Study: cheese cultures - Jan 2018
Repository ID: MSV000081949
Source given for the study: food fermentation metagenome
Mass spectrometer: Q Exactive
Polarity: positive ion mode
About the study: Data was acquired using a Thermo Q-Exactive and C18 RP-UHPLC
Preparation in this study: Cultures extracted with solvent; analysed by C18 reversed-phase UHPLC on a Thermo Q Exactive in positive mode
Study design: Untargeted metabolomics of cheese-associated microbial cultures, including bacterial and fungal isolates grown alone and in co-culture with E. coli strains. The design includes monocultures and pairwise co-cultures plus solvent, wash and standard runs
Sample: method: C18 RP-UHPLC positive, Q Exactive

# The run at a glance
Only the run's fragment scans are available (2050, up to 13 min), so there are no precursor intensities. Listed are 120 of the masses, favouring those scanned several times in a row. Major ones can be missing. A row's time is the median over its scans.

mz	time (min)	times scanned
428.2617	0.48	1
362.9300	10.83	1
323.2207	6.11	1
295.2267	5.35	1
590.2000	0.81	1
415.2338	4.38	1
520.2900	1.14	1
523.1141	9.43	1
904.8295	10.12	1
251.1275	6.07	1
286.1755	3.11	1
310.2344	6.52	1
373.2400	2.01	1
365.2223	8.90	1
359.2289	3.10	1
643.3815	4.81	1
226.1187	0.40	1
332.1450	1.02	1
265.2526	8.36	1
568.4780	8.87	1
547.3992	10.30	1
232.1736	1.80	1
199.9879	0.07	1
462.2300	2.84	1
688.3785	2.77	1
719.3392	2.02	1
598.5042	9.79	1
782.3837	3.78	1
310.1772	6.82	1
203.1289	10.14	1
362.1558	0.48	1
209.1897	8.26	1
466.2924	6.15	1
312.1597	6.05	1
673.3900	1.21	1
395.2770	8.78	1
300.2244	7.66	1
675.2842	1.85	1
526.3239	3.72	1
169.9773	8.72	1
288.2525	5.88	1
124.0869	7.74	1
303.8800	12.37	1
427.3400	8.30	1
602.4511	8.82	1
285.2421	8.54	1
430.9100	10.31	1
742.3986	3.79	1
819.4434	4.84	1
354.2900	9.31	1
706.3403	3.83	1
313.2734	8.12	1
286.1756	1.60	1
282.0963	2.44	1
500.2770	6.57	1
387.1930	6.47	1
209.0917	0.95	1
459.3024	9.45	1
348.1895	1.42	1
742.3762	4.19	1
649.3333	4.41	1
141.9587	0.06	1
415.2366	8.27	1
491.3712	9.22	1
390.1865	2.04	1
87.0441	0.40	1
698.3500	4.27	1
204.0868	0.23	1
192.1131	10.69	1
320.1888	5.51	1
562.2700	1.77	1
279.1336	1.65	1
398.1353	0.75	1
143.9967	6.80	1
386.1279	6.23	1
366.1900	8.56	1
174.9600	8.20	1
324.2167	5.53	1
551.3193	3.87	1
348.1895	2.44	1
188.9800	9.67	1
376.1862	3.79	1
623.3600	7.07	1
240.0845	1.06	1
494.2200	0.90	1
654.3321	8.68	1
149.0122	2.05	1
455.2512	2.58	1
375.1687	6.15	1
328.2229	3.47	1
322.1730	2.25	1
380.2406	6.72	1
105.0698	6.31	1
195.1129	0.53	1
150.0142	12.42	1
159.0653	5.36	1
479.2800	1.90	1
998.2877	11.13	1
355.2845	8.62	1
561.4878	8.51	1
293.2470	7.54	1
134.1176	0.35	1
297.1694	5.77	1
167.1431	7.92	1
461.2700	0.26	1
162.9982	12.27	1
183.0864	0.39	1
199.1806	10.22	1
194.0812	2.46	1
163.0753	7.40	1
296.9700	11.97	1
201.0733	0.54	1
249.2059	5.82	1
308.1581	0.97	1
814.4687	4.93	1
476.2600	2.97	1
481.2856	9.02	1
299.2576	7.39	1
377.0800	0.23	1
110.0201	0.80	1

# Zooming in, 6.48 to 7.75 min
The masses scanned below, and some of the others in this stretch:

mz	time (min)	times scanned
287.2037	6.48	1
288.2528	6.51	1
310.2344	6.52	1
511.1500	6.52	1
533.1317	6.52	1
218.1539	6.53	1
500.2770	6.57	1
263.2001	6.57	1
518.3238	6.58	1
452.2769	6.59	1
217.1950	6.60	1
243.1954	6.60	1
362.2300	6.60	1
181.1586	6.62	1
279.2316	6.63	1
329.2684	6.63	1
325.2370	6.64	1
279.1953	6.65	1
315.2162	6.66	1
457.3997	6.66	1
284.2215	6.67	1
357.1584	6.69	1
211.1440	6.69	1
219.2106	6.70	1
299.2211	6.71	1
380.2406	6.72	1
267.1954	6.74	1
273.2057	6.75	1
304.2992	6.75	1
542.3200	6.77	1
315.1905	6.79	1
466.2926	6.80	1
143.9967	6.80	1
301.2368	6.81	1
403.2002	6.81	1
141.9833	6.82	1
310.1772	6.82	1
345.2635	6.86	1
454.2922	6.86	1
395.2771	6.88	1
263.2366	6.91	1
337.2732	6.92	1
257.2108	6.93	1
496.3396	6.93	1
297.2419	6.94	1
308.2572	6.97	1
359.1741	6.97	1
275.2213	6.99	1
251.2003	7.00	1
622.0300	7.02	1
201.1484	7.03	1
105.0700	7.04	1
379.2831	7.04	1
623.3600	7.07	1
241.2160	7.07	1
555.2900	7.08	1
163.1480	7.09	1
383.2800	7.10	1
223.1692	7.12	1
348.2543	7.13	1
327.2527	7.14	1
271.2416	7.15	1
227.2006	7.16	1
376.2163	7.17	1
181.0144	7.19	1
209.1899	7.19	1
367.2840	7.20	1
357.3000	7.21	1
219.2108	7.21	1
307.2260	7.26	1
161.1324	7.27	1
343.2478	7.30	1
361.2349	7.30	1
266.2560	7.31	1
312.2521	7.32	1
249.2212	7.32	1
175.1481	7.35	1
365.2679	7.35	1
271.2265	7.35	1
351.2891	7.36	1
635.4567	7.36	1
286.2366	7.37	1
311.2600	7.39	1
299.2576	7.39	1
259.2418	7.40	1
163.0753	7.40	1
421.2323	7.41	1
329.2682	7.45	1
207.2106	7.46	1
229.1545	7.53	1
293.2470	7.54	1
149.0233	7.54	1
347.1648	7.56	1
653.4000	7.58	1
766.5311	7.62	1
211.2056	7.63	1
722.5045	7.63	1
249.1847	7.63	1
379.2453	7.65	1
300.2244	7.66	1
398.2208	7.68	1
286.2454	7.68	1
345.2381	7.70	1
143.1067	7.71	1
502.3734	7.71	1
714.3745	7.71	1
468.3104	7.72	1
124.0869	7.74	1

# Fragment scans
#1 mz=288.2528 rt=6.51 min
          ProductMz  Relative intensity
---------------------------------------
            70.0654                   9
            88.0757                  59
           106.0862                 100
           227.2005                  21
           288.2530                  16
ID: Lauryl diethanolamide, C16H33NO3, [M+H]+, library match (level 2). SMILES CCCCCCCCCCCC(=O)N(CCO)CCO Chain, branch and double-bond positions are not determined.
Annotated peaks: 288.2530: precursor; 227.2005: C14H27O2+ (loss of C2H7NO); 106.0862: C4H12NO2+; 88.0757: C4H10NO+; 70.0654: C4H8N+

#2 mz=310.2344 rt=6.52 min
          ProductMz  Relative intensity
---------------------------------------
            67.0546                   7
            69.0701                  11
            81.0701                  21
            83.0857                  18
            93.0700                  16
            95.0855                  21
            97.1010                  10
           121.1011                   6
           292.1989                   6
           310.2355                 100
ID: Appears at about the same time as scan 1, and together they fit one molecule, C16H33NO3, as [M+H]+ there and [M+Na]+ here. [M+Na]+ of C16H33NO3: Lauryl diethanolamide, CCCCCCCCCCCC(=O)N(CCO)CCO, or an isomer much like it. This ion alone may not settle the call. (p = 0.91).
Annotated peaks: 310.2355: precursor; 121.1011: C9H13+; 97.1010: C7H13+; 95.0855: C7H11+; 93.0700: C7H9+; 83.0857: C6H11+; 81.0701: C6H9+; 69.0701: C5H9+; 67.0546: C5H7+

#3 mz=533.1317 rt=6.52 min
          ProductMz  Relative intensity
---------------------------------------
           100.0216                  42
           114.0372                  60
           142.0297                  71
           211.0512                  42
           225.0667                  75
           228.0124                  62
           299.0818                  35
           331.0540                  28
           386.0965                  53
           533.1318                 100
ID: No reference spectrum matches. Formula: undetermined.

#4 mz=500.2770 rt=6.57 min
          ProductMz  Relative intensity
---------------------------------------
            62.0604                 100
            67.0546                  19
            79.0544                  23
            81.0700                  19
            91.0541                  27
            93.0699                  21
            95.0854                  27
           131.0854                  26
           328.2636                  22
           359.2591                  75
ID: lysophosphatidylethanolamine; LPE 20:5; C25H42NO7P; [M+H]+.
Annotated peaks: 359.2591: C23H35O3+; 328.2636: C22H34NO+; 131.0854: C10H11+; 95.0854: C7H11+; 93.0699: C7H9+; 91.0541: C7H7+; 81.0700: C6H9+; 79.0544: C6H7+; 67.0546: C5H7+; 62.0604: C2H8NO+

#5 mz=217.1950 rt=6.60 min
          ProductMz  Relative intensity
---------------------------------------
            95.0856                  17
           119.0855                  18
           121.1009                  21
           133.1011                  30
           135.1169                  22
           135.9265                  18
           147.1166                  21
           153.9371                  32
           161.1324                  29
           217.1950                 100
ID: Ion formula C16H25+; adduct and structure open. (p = 1.00).
Annotated peaks: 217.1950: precursor; 161.1324: C12H17+ (loss of C4H8); 147.1166: C11H15+ (loss of C5H10); 135.1169: C10H15+ (loss of C6H10); 133.1011: C10H13+ (loss of C6H12); 121.1009: C9H13+ (loss of C7H12); 119.0855: C9H11+ (loss of C7H14); 95.0856: C7H11+

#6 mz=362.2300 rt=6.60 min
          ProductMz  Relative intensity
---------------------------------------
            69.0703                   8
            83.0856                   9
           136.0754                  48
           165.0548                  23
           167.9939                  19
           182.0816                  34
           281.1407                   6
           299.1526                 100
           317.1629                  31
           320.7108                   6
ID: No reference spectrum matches. Formula: undetermined. By mass alone: 83.0856 C6H11+, 69.0703 C5H9+.

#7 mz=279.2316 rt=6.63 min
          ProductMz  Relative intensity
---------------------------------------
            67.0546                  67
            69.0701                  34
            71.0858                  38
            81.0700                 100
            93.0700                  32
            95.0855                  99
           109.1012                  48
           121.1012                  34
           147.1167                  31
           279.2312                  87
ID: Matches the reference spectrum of FA 18:2;O: C18H32O3, ion [M+H-H2O]+. (fatty acid).
Annotated peaks: 279.2312: precursor; 147.1167: C11H15+; 121.1012: C9H13+; 109.1012: C8H13+; 95.0855: C7H11+; 93.0700: C7H9+; 81.0700: C6H9+; 71.0858: C5H11+; 69.0701: C5H9+; 67.0546: C5H7+

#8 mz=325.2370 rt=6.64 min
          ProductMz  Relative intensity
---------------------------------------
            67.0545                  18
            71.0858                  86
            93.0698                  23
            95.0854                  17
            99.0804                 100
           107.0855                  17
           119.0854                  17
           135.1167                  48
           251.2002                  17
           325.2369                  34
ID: Ion formula C19H33O4+; adduct and structure open. (p = 1.00).
Annotated peaks: 325.2369: precursor; 251.2002: C16H27O2+ (loss of C3H6O2); 135.1167: C10H15+; 119.0854: C9H11+; 107.0855: C8H11+; 99.0804: C6H11O+; 95.0854: C7H11+; 93.0698: C7H9+; 71.0858: C5H11+; 67.0545: C5H7+

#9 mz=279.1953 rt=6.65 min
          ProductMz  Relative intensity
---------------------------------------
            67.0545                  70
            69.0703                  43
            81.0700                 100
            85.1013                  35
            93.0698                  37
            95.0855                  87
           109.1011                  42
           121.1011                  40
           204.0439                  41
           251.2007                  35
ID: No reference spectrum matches. Formula: undetermined. Mass differences fit CO to 251.2007. By mass alone: 121.1011 C9H13+, 109.1011 C8H13+, 95.0855 C7H11+, 93.0698 C7H9+, 85.1013 C6H13+, 81.0700 C6H9+, 69.0703 C5H9+, 67.0545 C5H7+.

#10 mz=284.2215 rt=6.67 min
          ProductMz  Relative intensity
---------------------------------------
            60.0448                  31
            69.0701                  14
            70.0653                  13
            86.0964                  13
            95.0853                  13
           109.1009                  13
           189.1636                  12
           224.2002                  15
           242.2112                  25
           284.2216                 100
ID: Ion formula C16H30NO3+; adduct and structure open. (p = 0.99).
Annotated peaks: 284.2216: precursor; 242.2112: C14H28NO2+ (loss of C2H2O); 224.2002: C14H26NO+ (loss of C2H4O2); 189.1636: C14H21+; 109.1009: C8H13+; 95.0853: C7H11+; 86.0964: C5H12N+; 70.0653: C4H8N+; 69.0701: C5H9+; 60.0448: C2H6NO+

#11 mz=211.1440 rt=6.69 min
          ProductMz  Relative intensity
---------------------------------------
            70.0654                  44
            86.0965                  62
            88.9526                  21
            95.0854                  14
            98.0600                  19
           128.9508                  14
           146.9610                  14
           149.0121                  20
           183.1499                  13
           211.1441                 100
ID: Ion formula C11H19N2O2+; adduct and structure open. (p = 1.00). Likely class: Carboxylic acids and derivatives.
Possible structures for C11H18N2O2 [M+H]+ (probability): Cyclo(proline-leucine), CC(C)CC1NC(=O)C2CCCN2C1=O 0.18; none of these 0.82
Annotated peaks: 211.1441: precursor; 183.1499: C10H19N2O+ (loss of CO); 98.0600: C5H8NO+; 95.0854: C7H11+; 86.0965: C5H12N+; 70.0654: C4H8N+

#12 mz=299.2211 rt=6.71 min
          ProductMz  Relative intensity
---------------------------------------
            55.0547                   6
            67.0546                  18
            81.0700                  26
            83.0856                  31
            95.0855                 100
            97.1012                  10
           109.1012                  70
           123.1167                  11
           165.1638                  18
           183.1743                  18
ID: Ion formula C17H31O4+; adduct and structure open. (p = 0.99).
Annotated peaks: 183.1743: C12H23O+; 165.1638: C12H21+; 123.1167: C9H15+; 109.1012: C8H13+; 97.1012: C7H13+; 95.0855: C7H11+; 83.0856: C6H11+; 81.0700: C6H9+; 67.0546: C5H7+; 55.0547: C4H7+

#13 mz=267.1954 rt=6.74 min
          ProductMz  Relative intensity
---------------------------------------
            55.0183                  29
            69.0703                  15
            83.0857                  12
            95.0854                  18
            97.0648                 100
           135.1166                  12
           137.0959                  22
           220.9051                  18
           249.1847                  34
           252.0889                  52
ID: Ion formula C16H27O3+; adduct and structure open. (p = 0.99).
Annotated peaks: 249.1847: C16H25O2+ (loss of H2O); 137.0959: C9H13O+; 135.1166: C10H15+; 97.0648: C6H9O+; 95.0854: C7H11+; 83.0857: C6H11+; 69.0703: C5H9+; 55.0183: C3H3O+

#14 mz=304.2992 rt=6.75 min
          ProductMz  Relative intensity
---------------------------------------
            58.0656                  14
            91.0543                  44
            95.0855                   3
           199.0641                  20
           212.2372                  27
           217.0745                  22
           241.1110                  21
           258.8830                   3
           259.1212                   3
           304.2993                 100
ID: Ion formula C21H38N+; adduct and structure open. (p = 0.98).
Annotated peaks: 304.2993: precursor; 212.2372: C14H30N+ (loss of C7H8); 95.0855: C7H11+; 91.0543: C7H7+; 58.0656: C3H8N+

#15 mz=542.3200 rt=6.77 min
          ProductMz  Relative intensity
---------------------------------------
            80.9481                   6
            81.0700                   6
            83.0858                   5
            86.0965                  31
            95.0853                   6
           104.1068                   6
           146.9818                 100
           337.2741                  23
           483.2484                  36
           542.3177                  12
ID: Likely formula C26H50NO7P ([M+Na]+, ion C26H50NNaO7P+). (p = 0.96).
Annotated peaks: 542.3177: precursor; 483.2484: C23H41NaO7P+ (loss of C3H9N); 337.2741: C21H37O3+; 146.9818: C2H5NaO4P+; 104.1068: C5H14NO+; 95.0853: C7H11+; 86.0965: C5H12N+; 83.0858: C6H11+; 81.0700: C6H9+

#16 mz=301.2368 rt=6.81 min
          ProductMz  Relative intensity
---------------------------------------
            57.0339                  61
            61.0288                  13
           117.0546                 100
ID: Likely formula C17H32O4 ([M+H]+, ion C17H33O4+). (p = 0.94).
Possible structures for C17H32O4 [M+H]+ (probability): CCCCCCCCCCCC1OCC2OCC(O)C2O1 0.12; CCCCCCCCCCCC1OCC(COC(C)=O)O1 (in silico) 0.04; none of these 0.84
Annotated peaks: 117.0546: C5H9O3+; 61.0288: C2H5O2+; 57.0339: C3H5O+

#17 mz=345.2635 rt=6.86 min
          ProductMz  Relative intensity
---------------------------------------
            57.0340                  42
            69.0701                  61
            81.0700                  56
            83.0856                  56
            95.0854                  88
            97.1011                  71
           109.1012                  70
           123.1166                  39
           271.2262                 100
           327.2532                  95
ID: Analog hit: MG 16:1 | [M+H-H2O]+ | delta +34.0055 | +H2O2. Ion formula C19H37O5+. The link is tentative.
Annotated peaks: 271.2262: C16H31O3+ (loss of C3H6O2); 123.1166: C9H15+; 109.1012: C8H13+; 97.1011: C7H13+; 95.0854: C7H11+; 83.0856: C6H11+; 81.0700: C6H9+; 69.0701: C5H9+; 57.0340: C3H5O+

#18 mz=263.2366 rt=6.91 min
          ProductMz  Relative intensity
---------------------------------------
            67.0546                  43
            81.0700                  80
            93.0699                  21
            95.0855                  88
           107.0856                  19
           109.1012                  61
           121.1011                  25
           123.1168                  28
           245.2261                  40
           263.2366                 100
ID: 2,4,6-Tri-tert-butylphenol, C18H30O, [M+H]+, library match (level 2). SMILES CC(C)(C)c1cc(C(C)(C)C)c(O)c(C(C)(C)C)c1.
Annotated peaks: 263.2366: precursor; 245.2261: C18H29+ (loss of H2O); 123.1168: C9H15+; 121.1011: C9H13+; 109.1012: C8H13+; 107.0856: C8H11+; 95.0855: C7H11+; 93.0699: C7H9+; 81.0700: C6H9+; 67.0546: C5H7+

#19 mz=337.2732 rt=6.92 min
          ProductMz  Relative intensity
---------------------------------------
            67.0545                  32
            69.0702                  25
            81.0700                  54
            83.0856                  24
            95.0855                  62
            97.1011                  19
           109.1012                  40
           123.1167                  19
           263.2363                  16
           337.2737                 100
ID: [M+H-H2O]+ of MG 18:2, C21H38O4. (p = 0.91).
Annotated peaks: 337.2737: precursor; 263.2363: C18H31O+ (loss of C3H6O2); 123.1167: C9H15+; 109.1012: C8H13+; 97.1011: C7H13+; 95.0855: C7H11+; 83.0856: C6H11+; 81.0700: C6H9+; 69.0702: C5H9+; 67.0545: C5H7+

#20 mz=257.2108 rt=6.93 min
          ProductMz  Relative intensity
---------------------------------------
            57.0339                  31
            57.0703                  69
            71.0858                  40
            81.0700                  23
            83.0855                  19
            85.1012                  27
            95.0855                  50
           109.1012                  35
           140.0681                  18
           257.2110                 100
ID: Ion formula C15H29O3+; adduct and structure open. (p = 1.00). Likely class: Glycerolipids.
Annotated peaks: 257.2110: precursor; 109.1012: C8H13+; 95.0855: C7H11+; 85.1012: C6H13+; 83.0855: C6H11+; 81.0700: C6H9+; 71.0858: C5H11+; 57.0703: C4H9+; 57.0339: C3H5O+

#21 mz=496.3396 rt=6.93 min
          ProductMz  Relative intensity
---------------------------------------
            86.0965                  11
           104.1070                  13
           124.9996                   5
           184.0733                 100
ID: Fragments are those of a lysophosphatidylcholine. Mass fits LPC 16:0, C24H50NO7P, as [M+H]+. The spectrum gives chain length, not branching or attachment site.
Annotated peaks: 184.0733: C5H15NO4P+; 124.9996: C2H6O4P+; 104.1070: C5H14NO+; 86.0965: C5H12N+

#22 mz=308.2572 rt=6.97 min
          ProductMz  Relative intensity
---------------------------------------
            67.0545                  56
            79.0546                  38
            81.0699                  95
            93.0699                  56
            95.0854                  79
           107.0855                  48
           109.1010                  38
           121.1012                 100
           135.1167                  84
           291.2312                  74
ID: Ion formula C19H34NO2+; adduct and structure open. (p = 1.00).
Annotated peaks: 291.2312: C19H31O2+ (loss of NH3); 135.1167: C10H15+; 121.1012: C9H13+; 109.1010: C8H13+; 107.0855: C8H11+; 95.0854: C7H11+; 93.0699: C7H9+; 81.0699: C6H9+; 79.0546: C6H7+; 67.0545: C5H7+

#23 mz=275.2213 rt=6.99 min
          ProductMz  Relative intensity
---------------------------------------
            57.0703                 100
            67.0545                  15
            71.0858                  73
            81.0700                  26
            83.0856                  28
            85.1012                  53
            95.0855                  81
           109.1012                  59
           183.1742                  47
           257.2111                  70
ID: [M+H]+ of MG 12:0, C15H30O4. (p = 0.95).
Annotated peaks: 257.2111: C15H29O3+ (loss of H2O); 183.1742: C12H23O+ (loss of C3H8O3); 109.1012: C8H13+; 95.0855: C7H11+; 85.1012: C6H13+; 83.0856: C6H11+; 81.0700: C6H9+; 71.0858: C5H11+; 67.0545: C5H7+; 57.0703: C4H9+

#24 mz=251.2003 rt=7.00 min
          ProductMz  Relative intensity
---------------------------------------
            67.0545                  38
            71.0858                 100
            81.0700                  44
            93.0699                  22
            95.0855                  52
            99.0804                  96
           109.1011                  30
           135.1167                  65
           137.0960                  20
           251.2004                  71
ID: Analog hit: FA 18:2;O | [M+H-H2O]+ | delta -28.0313 | -C2H4. Ion formula C16H27O2+. The link is tentative.
Annotated peaks: 251.2004: precursor; 137.0960: C9H13O+; 135.1167: C10H15+; 109.1011: C8H13+; 99.0804: C6H11O+; 95.0855: C7H11+; 93.0699: C7H9+; 81.0700: C6H9+; 71.0858: C5H11+; 67.0545: C5H7+

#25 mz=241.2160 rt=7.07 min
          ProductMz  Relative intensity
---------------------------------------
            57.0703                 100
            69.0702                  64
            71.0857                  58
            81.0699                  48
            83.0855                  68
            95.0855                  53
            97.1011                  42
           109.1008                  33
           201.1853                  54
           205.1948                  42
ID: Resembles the [M+H-H2O]+ spectrum of 16-hydroxypalmitic acid (O=C(O)CCCCCCCCCCCCCCCO, m/z 255.2319); the precursor differs by -CH2. Ion formula C15H29O2+. The link is tentative.
Annotated peaks: 205.1948: C15H25+ (loss of 2 H2O); 109.1008: C8H13+; 97.1011: C7H13+; 95.0855: C7H11+; 83.0855: C6H11+; 81.0699: C6H9+; 71.0857: C5H11+; 69.0702: C5H9+; 57.0703: C4H9+

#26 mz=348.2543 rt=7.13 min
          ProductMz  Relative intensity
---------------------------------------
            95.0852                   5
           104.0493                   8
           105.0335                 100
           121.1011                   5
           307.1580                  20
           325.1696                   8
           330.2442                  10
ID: Ion formula C21H34NO3+; adduct and structure open. (p = 0.99). Likely class: Benzene and substituted derivatives.
Annotated peaks: 330.2442: C21H32NO2+ (loss of H2O); 121.1011: C9H13+; 105.0335: C7H5O+; 104.0493: C7H6N+; 95.0852: C7H11+

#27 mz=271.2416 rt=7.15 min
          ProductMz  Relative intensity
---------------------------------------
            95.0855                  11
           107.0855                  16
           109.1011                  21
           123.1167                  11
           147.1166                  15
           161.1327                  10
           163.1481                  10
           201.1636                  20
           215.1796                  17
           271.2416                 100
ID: Ion formula C20H31+; adduct and structure open. (p = 1.00).
Annotated peaks: 271.2416: precursor; 215.1796: C16H23+ (loss of C4H8); 201.1636: C15H21+ (loss of C5H10); 163.1481: C12H19+; 161.1327: C12H17+; 147.1166: C11H15+; 123.1167: C9H15+; 109.1011: C8H13+; 107.0855: C8H11+; 95.0855: C7H11+

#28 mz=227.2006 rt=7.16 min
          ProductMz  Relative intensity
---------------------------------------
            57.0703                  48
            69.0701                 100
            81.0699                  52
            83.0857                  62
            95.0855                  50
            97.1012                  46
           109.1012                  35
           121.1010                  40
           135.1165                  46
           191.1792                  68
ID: C14H26O2, seen as [M+H]+: FA 14:1.
Annotated peaks: 191.1792: C14H23+ (loss of 2 H2O); 121.1010: C9H13+; 109.1012: C8H13+; 97.1012: C7H13+; 95.0855: C7H11+; 83.0857: C6H11+; 81.0699: C6H9+; 69.0701: C5H9+; 57.0703: C4H9+

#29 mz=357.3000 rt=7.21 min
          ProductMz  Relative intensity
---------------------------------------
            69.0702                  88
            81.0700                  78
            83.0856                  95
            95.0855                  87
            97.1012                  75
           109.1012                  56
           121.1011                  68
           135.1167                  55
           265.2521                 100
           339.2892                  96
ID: [M+H]+ of MG 18:1, C21H40O4. (p = 0.96).
Annotated peaks: 339.2892: C21H39O3+ (loss of H2O); 265.2521: C18H33O+ (loss of C3H8O3); 135.1167: C10H15+; 121.1011: C9H13+; 109.1012: C8H13+; 97.1012: C7H13+; 95.0855: C7H11+; 83.0856: C6H11+; 81.0700: C6H9+; 69.0702: C5H9+

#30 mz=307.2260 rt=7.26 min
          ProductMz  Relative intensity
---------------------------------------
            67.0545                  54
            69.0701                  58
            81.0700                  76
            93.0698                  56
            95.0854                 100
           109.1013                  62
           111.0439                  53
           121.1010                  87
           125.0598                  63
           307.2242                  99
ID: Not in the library, but it fragments like FA 18:4 offset by +30.0106 = +CH2O. Likely C19H30O3, observed as [M+H]+. The formula is firmer than the structure.
Annotated peaks: 307.2242: precursor; 125.0598: C7H9O2+; 121.1010: C9H13+; 111.0439: C6H7O2+; 109.1013: C8H13+; 95.0854: C7H11+; 93.0698: C7H9+; 81.0700: C6H9+; 69.0701: C5H9+; 67.0545: C5H7+

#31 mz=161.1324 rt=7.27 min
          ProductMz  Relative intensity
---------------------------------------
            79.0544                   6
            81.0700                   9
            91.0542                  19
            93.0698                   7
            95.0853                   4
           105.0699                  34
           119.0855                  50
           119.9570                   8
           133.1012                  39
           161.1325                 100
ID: Ion formula C12H17+; adduct and structure open. (p = 0.99).
Annotated peaks: 161.1325: precursor; 133.1012: C10H13+ (loss of C2H4); 119.0855: C9H11+ (loss of C3H6); 105.0699: C8H9+ (loss of C4H8); 95.0853: C7H11+ (loss of C5H6); 93.0698: C7H9+ (loss of C5H8); 91.0542: C7H7+ (loss of C5H10); 81.0700: C6H9+ (loss of C6H8); 79.0544: C6H7+ (loss of C6H10)

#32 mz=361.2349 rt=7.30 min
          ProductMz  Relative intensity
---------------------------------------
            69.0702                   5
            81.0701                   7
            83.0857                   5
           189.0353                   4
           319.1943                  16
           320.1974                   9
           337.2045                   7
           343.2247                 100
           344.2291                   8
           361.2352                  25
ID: Likely formula C20H34O4 ([M+Na]+, ion C20H34NaO4+). (p = 0.91).
Annotated peaks: 361.2352: precursor; 343.2247: C20H32NaO3+ (loss of H2O); 83.0857: C6H11+; 81.0701: C6H9+; 69.0702: C5H9+

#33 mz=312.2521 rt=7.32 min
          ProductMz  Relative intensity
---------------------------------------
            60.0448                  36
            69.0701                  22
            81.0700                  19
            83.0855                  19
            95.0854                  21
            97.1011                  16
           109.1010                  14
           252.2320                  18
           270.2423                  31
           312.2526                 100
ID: Ion formula C18H34NO3+; adduct and structure open. (p = 0.99).
Annotated peaks: 312.2526: precursor; 270.2423: C16H32NO2+ (loss of C2H2O); 252.2320: C16H30NO+ (loss of C2H4O2); 109.1010: C8H13+; 97.1011: C7H13+; 95.0854: C7H11+; 83.0855: C6H11+; 81.0700: C6H9+; 69.0701: C5H9+; 60.0448: C2H6NO+

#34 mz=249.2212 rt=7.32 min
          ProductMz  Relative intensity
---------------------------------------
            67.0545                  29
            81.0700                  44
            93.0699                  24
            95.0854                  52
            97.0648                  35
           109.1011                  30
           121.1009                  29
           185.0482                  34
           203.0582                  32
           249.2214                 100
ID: Ion formula C17H29O+; adduct and structure open. (p = 1.00).
Annotated peaks: 249.2214: precursor; 121.1009: C9H13+; 109.1011: C8H13+; 97.0648: C6H9O+; 95.0854: C7H11+; 93.0699: C7H9+; 81.0700: C6H9+; 67.0545: C5H7+

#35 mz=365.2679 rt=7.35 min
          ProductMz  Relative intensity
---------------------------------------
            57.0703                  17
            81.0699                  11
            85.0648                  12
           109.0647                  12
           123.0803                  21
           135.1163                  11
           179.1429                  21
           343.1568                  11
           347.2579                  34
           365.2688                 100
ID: Ion formula C22H37O4+; adduct and structure open. (p = 0.99).
Annotated peaks: 365.2688: precursor; 347.2579: C22H35O3+ (loss of H2O); 179.1429: C12H19O+; 135.1163: C10H15+; 123.0803: C8H11O+; 109.0647: C7H9O+; 85.0648: C5H9O+; 81.0699: C6H9+; 57.0703: C4H9+

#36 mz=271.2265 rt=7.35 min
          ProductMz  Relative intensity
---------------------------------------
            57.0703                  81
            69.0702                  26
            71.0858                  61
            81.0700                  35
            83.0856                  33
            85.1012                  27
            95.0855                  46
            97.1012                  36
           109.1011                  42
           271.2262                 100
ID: Ion formula C16H31O3+; adduct and structure open. (p = 1.00). Likely class: Glycerolipids.
Annotated peaks: 271.2262: precursor; 109.1011: C8H13+; 97.1012: C7H13+; 95.0855: C7H11+; 85.1012: C6H13+; 83.0856: C6H11+; 81.0700: C6H9+; 71.0858: C5H11+; 69.0702: C5H9+; 57.0703: C4H9+

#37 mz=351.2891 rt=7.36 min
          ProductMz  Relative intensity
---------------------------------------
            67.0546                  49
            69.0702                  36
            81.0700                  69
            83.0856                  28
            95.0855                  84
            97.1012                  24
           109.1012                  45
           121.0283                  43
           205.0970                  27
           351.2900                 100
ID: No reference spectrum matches. Formula: undetermined. By mass alone: 109.1012 C8H13+, 97.1012 C7H13+, 95.0855 C7H11+, 83.0856 C6H11+, 81.0700 C6H9+, 69.0702 C5H9+, 67.0546 C5H7+.

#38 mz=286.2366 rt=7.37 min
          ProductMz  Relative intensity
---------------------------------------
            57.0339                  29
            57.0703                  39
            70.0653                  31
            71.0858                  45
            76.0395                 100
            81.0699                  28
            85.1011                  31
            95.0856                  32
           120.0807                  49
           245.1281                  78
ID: [M+H]+ of C16H31NO3: Gly-C14:0, CCCCCCCCCCCCCC(=O)NCC(=O)O, or an isomer much like it. (p = 0.91). Likely class: Carboxylic acids and derivatives.
Annotated peaks: 120.0807: C8H10N+; 95.0856: C7H11+; 85.1011: C6H13+; 81.0699: C6H9+; 76.0395: C2H6NO2+; 71.0858: C5H11+; 70.0653: C4H8N+; 57.0703: C4H9+; 57.0339: C3H5O+

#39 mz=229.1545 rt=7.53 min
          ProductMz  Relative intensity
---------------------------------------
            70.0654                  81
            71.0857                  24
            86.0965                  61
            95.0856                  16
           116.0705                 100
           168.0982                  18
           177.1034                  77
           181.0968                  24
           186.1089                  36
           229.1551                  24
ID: Likely formula C11H20N2O3 ([M+H]+, ion C11H21N2O3+). (p = 0.81). Likely class: Carboxylic acids and derivatives.
Possible structures for C11H20N2O3 [M+H]+ (probability): Leucylproline, CC(C)CC(N)C(=O)N1CCCC1C(=O)O 0.14; H-Ile-Pro-OH, CCC(C)C(N)C(=O)N1CCCC1C(=O)O 0.09; none of these 0.77
Annotated peaks: 229.1551: precursor; 181.0968: C9H13N2O2+; 116.0705: C5H10NO2+; 95.0856: C7H11+; 86.0965: C5H12N+; 71.0857: C5H11+; 70.0654: C4H8N+

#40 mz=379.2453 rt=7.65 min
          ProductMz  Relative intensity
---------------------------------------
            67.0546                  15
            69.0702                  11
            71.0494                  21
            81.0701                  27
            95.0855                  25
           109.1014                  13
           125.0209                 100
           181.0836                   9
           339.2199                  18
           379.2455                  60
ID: Best ion formula, uncertain: C20H36NaO5+. (p = 0.84).
Annotated peaks: 379.2455: precursor; 181.0836: C8H14NaO3+; 125.0209: C4H6NaO3+; 109.1014: C8H13+; 95.0855: C7H11+; 81.0701: C6H9+; 71.0494: C4H7O+; 69.0702: C5H9+; 67.0546: C5H7+

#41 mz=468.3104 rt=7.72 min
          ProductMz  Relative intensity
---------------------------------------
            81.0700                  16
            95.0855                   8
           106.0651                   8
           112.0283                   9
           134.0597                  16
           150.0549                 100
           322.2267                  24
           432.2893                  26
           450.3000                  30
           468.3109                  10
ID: Likely formula C29H41NO4 ([M+H]+, ion C29H42NO4+). (p = 0.87). Likely class: Prenol lipids.
Possible structures for C29H41NO4 [M+H]+ (probability): Xanthomonic acid, CC(=CCCC(C)=CCc1cc(C(=O)O)ccc1N)CCC=C(C)CCC=C(C)CCC(=O)O 0.48; none of these 0.52
Annotated peaks: 468.3109: precursor; 450.3000: C29H40NO3+ (loss of H2O); 432.2893: C29H38NO2+ (loss of 2 H2O); 150.0549: C8H8NO2+; 134.0597: C8H8NO+; 106.0651: C7H8N+; 95.0855: C7H11+; 81.0700: C6H9+

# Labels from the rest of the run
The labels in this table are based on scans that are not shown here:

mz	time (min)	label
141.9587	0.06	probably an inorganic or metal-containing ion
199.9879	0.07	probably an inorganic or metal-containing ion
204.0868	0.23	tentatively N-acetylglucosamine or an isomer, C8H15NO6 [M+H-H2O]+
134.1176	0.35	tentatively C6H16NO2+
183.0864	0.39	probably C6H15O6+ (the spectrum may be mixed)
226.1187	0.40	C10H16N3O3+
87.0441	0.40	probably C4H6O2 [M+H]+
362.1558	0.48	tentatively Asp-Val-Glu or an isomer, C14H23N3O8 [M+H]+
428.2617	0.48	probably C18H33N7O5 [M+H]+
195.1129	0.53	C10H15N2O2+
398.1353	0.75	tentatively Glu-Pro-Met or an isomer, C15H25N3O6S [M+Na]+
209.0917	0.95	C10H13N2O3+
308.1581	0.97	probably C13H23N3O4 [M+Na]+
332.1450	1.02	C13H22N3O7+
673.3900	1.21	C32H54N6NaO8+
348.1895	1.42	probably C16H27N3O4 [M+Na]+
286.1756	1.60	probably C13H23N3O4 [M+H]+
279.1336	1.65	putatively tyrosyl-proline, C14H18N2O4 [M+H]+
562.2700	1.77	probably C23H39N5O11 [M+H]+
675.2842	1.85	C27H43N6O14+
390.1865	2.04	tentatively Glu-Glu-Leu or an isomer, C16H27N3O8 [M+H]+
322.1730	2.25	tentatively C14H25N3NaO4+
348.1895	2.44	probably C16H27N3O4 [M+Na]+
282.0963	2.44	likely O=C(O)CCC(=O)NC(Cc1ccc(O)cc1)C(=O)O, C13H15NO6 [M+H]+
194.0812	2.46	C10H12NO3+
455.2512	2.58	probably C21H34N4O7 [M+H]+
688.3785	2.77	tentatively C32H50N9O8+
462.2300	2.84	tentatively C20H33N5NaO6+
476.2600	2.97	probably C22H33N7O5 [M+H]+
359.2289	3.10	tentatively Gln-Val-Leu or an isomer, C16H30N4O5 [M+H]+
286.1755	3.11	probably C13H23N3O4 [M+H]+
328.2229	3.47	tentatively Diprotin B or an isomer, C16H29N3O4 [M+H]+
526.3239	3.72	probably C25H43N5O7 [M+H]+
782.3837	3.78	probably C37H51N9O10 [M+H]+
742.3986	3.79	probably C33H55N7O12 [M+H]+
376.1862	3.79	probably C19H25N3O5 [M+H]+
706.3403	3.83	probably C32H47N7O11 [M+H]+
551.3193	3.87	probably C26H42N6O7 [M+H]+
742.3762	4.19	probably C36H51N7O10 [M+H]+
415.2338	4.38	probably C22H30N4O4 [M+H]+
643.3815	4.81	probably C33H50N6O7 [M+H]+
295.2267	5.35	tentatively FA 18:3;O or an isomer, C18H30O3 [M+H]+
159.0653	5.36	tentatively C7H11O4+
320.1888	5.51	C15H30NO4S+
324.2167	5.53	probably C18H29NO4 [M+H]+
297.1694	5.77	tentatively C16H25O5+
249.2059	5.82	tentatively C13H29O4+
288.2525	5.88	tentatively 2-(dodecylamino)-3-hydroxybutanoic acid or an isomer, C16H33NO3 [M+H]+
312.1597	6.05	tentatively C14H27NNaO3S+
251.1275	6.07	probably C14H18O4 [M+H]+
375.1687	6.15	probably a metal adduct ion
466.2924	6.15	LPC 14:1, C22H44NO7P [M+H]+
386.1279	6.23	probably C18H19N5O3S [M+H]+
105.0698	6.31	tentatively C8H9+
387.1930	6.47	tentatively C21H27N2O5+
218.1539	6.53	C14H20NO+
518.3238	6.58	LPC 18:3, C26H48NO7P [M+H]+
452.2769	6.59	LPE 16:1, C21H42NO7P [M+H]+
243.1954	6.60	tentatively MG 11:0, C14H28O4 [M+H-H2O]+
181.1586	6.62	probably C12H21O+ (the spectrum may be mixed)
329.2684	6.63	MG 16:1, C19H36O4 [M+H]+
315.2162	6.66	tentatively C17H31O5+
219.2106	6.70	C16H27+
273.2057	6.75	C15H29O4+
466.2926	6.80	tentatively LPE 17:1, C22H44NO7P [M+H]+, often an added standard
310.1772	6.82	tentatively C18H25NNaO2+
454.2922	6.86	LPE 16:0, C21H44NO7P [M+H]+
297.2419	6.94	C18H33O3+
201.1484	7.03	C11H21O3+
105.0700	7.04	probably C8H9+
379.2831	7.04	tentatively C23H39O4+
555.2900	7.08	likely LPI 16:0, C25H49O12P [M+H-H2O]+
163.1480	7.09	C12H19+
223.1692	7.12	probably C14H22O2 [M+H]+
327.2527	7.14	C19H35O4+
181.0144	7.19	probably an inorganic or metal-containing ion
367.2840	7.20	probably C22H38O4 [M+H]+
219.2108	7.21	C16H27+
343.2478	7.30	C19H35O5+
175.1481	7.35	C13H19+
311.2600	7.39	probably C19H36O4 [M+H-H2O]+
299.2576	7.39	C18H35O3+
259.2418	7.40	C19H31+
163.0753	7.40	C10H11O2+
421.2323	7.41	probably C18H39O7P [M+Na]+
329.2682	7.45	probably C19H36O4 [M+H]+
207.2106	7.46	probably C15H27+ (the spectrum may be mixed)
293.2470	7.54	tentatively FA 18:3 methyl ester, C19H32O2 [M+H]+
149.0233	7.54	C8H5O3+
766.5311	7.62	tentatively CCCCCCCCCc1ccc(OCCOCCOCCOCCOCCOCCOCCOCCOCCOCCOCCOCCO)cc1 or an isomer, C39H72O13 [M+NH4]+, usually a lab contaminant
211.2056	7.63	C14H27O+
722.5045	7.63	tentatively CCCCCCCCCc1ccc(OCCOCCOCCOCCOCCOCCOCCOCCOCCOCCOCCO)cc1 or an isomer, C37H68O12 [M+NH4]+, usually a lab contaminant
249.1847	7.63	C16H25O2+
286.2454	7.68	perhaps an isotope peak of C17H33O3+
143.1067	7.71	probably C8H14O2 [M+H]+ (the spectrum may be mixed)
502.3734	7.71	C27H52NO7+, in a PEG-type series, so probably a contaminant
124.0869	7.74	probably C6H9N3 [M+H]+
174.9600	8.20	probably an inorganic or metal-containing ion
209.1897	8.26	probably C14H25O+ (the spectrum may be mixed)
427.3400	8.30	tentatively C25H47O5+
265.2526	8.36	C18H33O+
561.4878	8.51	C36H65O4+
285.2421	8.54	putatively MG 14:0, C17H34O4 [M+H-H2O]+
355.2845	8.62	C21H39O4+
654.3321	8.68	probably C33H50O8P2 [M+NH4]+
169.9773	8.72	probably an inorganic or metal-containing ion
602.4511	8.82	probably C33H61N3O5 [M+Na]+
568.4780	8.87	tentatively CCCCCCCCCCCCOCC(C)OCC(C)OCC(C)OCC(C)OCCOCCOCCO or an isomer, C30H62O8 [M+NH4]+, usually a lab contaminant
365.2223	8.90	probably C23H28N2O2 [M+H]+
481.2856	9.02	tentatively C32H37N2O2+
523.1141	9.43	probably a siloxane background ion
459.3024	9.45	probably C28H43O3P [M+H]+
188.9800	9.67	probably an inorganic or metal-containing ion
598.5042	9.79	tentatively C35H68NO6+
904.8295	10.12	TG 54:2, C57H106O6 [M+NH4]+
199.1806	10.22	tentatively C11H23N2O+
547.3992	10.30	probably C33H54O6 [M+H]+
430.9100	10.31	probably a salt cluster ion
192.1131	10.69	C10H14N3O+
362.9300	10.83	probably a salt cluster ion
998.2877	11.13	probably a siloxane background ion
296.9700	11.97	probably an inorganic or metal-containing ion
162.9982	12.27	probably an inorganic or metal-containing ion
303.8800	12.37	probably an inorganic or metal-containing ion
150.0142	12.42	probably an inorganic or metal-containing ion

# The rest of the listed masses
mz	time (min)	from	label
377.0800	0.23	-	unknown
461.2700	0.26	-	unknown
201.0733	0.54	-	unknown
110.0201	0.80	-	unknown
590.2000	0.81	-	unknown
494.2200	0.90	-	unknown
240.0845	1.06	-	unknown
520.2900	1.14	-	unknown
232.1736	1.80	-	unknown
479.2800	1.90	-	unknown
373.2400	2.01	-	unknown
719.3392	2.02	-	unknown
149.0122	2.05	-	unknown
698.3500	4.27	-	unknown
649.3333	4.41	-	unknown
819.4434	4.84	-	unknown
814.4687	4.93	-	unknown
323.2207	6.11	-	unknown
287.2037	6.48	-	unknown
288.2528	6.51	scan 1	putatively Lauryl diethanolamide or an isomer, C16H33NO3 [M+H]+, usually a lab contaminant
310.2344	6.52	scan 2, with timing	probably [M+Na]+ of the molecule that gives 288.2528 (putatively Lauryl diethanolamide or an isomer), usually a lab contaminant
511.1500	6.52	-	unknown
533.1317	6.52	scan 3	unknown
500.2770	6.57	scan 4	LPE 20:5, C25H42NO7P [M+H]+
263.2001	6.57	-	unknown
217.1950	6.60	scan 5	C16H25+
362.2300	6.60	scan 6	unknown
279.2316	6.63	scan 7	putatively FA 18:2;O, C18H32O3 [M+H-H2O]+
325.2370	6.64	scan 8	C19H33O4+
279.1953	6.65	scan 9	unknown
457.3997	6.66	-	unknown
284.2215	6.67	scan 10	C16H30NO3+
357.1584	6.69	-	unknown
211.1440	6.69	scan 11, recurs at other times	C11H19N2O2+ (perhaps background, or a peak's tail)
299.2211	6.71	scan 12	C17H31O4+
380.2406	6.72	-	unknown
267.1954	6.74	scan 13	C16H27O3+
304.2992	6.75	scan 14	C21H38N+
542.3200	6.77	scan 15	probably C26H50NO7P [M+Na]+
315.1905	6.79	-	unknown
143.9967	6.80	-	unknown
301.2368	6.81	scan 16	probably C17H32O4 [M+H]+
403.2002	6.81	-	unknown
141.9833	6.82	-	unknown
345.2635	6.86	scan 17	C19H37O5+
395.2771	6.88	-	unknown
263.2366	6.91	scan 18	putatively 2,4,6-Tri-tert-butylphenol, C18H30O [M+H]+, usually a lab contaminant
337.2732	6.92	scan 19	MG 18:2, C21H38O4 [M+H-H2O]+
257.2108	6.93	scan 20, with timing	probably [M+H-H2O]+ of the molecule that gives 275.2213 (MG 12:0)
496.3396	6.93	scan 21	LPC 16:0, C24H50NO7P [M+H]+
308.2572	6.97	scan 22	C19H34NO2+
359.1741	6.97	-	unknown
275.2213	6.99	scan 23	MG 12:0, C15H30O4 [M+H]+
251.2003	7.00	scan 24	C16H27O2+
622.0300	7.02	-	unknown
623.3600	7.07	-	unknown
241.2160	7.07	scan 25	C15H29O2+
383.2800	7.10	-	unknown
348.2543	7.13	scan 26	C21H34NO3+
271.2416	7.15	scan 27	C20H31+
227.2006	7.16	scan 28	putatively FA 14:1, C14H26O2 [M+H]+
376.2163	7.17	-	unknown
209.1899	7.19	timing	probably [M+H-H2O]+ of the molecule that gives 227.2006 (putatively FA 14:1)
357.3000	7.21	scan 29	MG 18:1, C21H40O4 [M+H]+
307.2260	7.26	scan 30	probably C19H30O3 [M+H]+
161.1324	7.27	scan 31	C12H17+
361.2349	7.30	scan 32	probably C20H34O4 [M+Na]+
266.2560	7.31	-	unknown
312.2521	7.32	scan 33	C18H34NO3+
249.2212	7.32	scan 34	C17H29O+
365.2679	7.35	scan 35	C22H37O4+
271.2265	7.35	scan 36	C16H31O3+
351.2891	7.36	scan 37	unknown
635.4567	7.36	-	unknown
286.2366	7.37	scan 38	Gly-C14:0 or an isomer, C16H31NO3 [M+H]+
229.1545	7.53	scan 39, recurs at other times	probably C11H20N2O3 [M+H]+ (perhaps background, or a peak's tail)
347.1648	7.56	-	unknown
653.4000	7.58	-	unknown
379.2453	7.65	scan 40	tentatively C20H36NaO5+
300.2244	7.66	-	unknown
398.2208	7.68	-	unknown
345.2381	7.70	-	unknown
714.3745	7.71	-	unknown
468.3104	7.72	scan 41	probably C29H41NO4 [M+H]+
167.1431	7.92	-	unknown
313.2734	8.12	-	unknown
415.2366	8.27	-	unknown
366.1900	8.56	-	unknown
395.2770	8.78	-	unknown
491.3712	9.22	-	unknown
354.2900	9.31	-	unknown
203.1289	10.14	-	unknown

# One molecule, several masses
- At 6.51 min, 2 masses probably come from one molecule, putatively Lauryl diethanolamide or an isomer (C16H33NO3), usually a lab contaminant: 288.2528 [M+H]+ and 310.2344 [M+Na]+.
- At 6.99 min, 2 masses probably come from one molecule, MG 12:0 (C15H30O4): 275.2213 [M+H]+ and 257.2108 [M+H-H2O]+.
- At 7.16 min, 2 masses probably come from one molecule, putatively FA 14:1 (C14H26O2): 227.2006 [M+H]+ and 209.1899 [M+H-H2O]+.